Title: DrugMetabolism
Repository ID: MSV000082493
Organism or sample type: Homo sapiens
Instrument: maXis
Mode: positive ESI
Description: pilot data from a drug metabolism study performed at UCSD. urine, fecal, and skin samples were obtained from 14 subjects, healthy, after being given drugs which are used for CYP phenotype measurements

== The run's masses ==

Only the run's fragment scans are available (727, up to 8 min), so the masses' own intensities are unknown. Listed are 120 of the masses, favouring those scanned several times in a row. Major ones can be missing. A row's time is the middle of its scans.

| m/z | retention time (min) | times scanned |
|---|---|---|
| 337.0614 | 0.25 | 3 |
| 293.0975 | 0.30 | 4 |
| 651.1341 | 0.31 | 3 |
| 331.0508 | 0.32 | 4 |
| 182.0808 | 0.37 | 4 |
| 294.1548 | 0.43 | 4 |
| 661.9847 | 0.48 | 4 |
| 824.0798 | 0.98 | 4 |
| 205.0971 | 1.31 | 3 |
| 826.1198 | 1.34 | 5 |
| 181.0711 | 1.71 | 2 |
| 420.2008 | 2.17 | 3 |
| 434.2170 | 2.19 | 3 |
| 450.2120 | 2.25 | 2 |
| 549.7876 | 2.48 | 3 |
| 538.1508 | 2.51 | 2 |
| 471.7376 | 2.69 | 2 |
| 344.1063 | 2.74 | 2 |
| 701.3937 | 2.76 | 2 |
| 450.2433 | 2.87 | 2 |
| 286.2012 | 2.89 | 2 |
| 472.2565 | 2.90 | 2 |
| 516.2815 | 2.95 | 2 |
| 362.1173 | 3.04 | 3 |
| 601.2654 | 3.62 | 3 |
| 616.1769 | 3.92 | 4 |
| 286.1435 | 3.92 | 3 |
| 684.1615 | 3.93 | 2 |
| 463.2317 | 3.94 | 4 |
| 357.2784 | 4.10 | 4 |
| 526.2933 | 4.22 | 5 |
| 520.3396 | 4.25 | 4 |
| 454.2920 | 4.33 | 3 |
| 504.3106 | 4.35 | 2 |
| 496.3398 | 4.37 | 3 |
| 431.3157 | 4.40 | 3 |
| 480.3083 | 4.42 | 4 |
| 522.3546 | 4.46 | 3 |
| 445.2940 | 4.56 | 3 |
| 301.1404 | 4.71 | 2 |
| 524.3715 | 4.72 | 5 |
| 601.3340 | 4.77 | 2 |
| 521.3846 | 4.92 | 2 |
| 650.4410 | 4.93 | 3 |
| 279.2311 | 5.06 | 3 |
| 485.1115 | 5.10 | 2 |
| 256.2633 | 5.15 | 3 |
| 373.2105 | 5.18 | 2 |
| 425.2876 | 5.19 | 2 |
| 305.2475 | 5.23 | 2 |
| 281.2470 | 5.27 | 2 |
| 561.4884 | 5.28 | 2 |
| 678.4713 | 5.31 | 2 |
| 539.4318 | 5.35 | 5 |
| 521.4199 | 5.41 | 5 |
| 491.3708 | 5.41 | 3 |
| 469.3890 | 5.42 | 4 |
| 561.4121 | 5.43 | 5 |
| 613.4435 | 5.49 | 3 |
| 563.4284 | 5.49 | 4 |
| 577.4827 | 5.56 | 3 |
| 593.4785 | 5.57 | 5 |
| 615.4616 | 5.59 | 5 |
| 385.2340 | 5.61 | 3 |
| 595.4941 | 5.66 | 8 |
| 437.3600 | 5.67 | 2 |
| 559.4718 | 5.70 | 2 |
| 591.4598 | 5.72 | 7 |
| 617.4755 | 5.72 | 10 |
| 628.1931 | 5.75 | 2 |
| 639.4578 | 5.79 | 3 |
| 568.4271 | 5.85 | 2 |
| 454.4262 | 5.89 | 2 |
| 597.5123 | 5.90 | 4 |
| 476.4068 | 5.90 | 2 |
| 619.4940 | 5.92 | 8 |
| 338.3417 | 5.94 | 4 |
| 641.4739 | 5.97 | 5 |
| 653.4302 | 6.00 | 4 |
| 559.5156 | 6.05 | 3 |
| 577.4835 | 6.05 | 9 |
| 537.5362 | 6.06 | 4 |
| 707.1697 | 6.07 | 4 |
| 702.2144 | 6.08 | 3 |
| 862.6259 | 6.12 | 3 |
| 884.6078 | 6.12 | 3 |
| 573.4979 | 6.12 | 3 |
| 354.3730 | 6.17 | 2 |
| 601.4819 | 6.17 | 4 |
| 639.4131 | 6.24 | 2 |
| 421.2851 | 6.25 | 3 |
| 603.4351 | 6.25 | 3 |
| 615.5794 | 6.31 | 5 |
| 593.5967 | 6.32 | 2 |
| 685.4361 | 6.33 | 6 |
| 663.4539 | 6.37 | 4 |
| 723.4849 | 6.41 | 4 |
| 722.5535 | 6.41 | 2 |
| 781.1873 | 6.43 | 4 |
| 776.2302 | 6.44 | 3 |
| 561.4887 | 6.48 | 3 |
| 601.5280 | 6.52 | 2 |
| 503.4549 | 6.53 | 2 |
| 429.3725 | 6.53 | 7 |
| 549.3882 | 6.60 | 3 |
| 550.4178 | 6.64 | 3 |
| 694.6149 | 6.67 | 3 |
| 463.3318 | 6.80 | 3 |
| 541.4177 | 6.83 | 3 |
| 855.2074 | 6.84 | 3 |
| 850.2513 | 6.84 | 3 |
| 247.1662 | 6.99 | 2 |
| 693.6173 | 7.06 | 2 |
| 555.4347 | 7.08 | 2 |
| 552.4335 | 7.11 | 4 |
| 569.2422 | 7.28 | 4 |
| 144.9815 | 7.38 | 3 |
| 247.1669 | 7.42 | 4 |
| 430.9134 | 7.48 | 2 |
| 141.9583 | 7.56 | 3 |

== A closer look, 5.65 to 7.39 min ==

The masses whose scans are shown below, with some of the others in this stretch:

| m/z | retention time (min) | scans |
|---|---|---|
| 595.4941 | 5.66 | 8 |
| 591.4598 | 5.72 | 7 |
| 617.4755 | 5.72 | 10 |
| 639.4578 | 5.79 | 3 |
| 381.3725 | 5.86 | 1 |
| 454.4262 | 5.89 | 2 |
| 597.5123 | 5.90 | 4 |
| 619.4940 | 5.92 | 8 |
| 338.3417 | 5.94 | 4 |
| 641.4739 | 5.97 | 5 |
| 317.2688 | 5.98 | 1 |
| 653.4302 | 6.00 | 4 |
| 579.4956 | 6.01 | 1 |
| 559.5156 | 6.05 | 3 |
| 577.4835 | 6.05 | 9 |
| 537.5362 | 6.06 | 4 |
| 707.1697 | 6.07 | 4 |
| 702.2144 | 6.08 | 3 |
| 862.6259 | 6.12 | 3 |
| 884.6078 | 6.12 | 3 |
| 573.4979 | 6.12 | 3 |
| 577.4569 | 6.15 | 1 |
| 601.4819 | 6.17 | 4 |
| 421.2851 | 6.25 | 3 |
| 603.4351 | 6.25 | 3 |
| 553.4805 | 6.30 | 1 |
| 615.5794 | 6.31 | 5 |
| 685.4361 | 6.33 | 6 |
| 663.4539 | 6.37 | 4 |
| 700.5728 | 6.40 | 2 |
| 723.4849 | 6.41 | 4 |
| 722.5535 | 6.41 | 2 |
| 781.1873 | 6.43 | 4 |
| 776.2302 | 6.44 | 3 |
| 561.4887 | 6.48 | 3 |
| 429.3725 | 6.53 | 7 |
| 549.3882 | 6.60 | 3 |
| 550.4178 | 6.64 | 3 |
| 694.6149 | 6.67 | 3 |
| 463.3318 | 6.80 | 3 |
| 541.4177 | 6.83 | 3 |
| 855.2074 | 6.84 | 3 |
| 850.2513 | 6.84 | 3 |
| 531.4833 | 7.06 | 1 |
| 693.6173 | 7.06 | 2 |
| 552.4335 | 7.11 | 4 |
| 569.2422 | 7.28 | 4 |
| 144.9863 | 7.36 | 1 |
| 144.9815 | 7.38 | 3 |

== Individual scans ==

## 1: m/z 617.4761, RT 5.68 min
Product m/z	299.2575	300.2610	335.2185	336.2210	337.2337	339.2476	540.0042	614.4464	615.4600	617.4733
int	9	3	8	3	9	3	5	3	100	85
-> Ion formula probably C36H66NaO6+. This ion alone may not settle the call.

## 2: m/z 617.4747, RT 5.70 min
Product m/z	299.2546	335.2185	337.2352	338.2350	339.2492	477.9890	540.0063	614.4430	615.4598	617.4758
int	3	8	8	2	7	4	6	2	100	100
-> C36H66NaO6+; most likely C36H66O6 as [M+Na]+. No structure assigned.

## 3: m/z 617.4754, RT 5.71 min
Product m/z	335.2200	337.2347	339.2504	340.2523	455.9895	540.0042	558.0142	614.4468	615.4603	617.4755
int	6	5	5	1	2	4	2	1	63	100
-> C36H66NaO6+; most likely C36H66O6 as [M+Na]+. No structure assigned.

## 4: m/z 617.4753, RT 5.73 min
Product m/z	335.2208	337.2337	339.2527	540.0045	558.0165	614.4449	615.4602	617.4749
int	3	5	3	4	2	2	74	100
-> C36H66NaO6+; most likely C36H66O6 as [M+Na]+. No structure assigned.

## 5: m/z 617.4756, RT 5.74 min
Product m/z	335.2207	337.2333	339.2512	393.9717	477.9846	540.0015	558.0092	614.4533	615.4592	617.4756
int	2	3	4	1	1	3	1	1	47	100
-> C36H66NaO6+; most likely C36H66O6 as [M+Na]+. No structure assigned.

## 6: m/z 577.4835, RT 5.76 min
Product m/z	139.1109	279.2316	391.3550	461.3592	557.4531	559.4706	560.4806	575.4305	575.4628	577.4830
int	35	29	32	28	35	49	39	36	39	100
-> Ion formula probably C36H65O5+.

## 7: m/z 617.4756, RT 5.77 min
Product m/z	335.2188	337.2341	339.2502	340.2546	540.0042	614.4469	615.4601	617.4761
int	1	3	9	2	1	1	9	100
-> C36H66NaO6+; most likely C36H66O6 as [M+Na]+. No structure assigned. (p = 0.84).
Fragment ions: m/z 617.4761 C36H66NaO6+ (precursor) | m/z 339.2502 C18H36NaO4+ | m/z 337.2341 C18H34NaO4+ | m/z 335.2188 C18H32NaO4+

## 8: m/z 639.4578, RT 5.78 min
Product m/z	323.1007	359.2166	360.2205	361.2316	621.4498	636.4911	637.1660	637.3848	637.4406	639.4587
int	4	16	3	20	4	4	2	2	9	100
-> Comes out with scan 2, and together they fit one molecule, C36H66O6, as [M+Na]+ there and [M+2Na-H]+ here. Without that clue: Ion formula probably C38H64NaO6+. This scan alone may not settle the call.

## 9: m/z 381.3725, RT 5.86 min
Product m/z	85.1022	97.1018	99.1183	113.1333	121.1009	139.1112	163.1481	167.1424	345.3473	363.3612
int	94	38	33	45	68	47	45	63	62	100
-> Composition C25H49O2+; not identified further. (p = 0.97).
Fragment ions: m/z 363.3612 C25H47O+ (H2O lost) | m/z 167.1424 C11H19O+ | m/z 163.1481 C12H19+ | m/z 139.1112 C9H15O+ | m/z 121.1009 C9H13+ | m/z 113.1333 C8H17+ | m/z 97.1018 C7H13+

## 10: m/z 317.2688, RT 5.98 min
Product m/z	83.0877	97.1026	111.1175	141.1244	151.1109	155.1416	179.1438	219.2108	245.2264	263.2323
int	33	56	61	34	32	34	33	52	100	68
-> Composition C18H37O4+; not identified further. This scan alone may not settle the call. Much of the strong signal is not assigned to this ion.

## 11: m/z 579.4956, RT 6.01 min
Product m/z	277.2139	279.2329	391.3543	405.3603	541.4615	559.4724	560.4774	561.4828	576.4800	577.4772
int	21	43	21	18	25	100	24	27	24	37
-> Ranked ion formulas (unconfirmed): C34H68NaO5+, score 0.09.

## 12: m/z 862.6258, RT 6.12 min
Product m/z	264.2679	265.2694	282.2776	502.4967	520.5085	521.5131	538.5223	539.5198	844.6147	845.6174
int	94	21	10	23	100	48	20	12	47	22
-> C46H87NO13, seen as [M+H]+: Hex2Cer 18:1;O2/16:0. Double-bond positions are not determined. Compound class: dihexosylceramide.
Fragment ions: m/z 844.6147 C46H86NO12+ (H2O lost) | m/z 520.5085 C34H66NO2+ | m/z 502.4967 C34H64NO+ | m/z 282.2776 C18H36NO+ | m/z 264.2679 C18H34N+

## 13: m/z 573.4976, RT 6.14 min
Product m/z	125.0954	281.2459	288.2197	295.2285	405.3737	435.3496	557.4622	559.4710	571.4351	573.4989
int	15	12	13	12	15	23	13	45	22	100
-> No annotation.

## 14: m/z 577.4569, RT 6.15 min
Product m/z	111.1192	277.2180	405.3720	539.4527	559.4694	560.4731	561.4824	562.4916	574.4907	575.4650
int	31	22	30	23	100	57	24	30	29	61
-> Not annotated.

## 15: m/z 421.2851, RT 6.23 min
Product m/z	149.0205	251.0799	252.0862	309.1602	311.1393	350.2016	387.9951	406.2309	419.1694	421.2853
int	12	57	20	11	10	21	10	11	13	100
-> Ion formula probably C27H37N2O2+.

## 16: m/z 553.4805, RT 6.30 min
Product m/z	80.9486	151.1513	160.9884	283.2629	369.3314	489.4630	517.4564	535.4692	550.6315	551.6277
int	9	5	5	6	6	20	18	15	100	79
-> Neutral losses: H2O to 535.4692, CH2O2 + H2O to 489.4630.

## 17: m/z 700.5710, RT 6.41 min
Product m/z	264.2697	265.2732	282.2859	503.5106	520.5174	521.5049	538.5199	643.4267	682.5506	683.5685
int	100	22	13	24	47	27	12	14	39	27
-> [M+H]+ of HexCer 18:1;O2/16:0, C40H77NO8 (rule-based lipid annotation). Double-bond positions are not determined.
Fragment ions: m/z 538.5199 C34H68NO3+ (C6H10O5 lost) | m/z 264.2697 C18H34N+

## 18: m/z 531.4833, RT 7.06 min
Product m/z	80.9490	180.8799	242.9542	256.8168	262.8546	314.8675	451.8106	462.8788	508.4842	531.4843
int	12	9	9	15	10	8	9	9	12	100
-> Ion formula probably C32H64N2NaO2+. This ion alone may not settle the call.

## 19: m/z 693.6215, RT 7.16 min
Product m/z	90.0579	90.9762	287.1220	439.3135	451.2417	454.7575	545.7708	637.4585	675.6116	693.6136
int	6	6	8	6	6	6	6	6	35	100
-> Reads as inorganic or metal-containing ion. (p = 0.65)

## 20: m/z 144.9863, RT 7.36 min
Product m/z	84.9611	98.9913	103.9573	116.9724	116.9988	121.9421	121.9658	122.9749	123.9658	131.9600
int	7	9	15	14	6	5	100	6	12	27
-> Reads as inorganic or metal-containing ion. (p = 0.80)

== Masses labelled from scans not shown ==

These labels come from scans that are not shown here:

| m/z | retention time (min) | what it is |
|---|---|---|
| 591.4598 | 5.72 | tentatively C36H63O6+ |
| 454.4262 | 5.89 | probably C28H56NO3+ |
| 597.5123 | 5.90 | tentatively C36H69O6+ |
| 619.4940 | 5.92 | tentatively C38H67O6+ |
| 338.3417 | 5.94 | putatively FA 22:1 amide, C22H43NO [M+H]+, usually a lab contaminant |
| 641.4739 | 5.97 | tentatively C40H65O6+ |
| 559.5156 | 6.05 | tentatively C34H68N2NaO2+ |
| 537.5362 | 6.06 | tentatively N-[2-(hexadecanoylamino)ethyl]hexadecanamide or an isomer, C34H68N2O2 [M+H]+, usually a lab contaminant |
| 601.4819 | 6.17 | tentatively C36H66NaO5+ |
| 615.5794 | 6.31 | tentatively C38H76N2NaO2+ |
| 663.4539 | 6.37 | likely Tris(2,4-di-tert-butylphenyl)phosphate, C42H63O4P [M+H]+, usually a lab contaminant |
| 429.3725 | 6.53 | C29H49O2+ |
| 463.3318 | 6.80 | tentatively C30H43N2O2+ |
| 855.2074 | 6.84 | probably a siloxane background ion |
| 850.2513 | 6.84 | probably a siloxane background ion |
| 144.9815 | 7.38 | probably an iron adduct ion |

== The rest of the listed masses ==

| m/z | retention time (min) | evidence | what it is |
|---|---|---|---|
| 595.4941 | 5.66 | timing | probably [M+H]+ of the molecule that gives 617.4755 (C36H66O6) |
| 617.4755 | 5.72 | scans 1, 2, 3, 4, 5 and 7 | probably C36H66O6 [M+Na]+ |
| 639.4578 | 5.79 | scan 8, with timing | tentatively C38H64NaO6+, though it may just be [M+2Na-H]+ of the molecule that gives 617.4755 (C36H66O6) |
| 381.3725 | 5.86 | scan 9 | C25H49O2+ |
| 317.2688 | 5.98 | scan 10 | probably C18H37O4+ (the spectrum may be mixed) |
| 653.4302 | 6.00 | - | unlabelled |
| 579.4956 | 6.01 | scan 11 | unlabelled |
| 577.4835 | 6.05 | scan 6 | tentatively C36H65O5+ |
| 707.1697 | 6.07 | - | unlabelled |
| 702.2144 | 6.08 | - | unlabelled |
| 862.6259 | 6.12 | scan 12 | putatively Hex2Cer 18:1;O2/16:0, C46H87NO13 [M+H]+ |
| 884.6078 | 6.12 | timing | probably [M+Na]+ of the molecule that gives 862.6259 (putatively Hex2Cer 18:1;O2/16:0) |
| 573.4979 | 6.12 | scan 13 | unlabelled |
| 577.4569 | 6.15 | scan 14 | unlabelled |
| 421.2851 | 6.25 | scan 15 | tentatively C27H37N2O2+ |
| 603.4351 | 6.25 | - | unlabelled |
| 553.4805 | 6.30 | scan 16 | unlabelled |
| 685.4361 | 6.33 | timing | probably [M+Na]+ of the molecule that gives 663.4539 (likely Tris(2,4-di-tert-butylphenyl)phosphate), usually a lab contaminant |
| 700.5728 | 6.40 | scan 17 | HexCer 18:1;O2/16:0, C40H77NO8 [M+H]+ |
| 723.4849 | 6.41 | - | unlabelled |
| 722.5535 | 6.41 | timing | probably [M+Na]+ of the molecule that gives 700.5728 (HexCer 18:1;O2/16:0) |
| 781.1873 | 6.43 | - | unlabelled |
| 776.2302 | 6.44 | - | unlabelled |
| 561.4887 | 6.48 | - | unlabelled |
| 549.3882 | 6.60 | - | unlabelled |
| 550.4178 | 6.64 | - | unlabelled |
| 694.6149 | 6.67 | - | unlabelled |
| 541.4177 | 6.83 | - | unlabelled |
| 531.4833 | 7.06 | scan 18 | tentatively C32H64N2NaO2+ |
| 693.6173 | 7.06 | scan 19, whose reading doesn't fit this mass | unlabelled |
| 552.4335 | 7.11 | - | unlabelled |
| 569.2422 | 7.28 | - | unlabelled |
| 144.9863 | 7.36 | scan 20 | probably an inorganic or metal-containing ion |

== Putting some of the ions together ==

- At 5.72 min, 2 masses probably come from one molecule, C36H66O6: 617.4755 [M+Na]+ and 595.4941 [M+H]+.
- At 6.12 min, 2 masses probably come from one molecule, putatively Hex2Cer 18:1;O2/16:0 (C46H87NO13): 862.6259 [M+H]+ and 884.6078 [M+Na]+.
- At 6.37 min, 2 masses probably come from one molecule, likely Tris(2,4-di-tert-butylphenyl)phosphate (C42H63O4P), usually a lab contaminant: 663.4539 [M+H]+ and 685.4361 [M+Na]+.
- At 6.40 min, 2 masses probably come from one molecule, HexCer 18:1;O2/16:0 (C40H77NO8): 700.5728 [M+H]+ and 722.5535 [M+Na]+.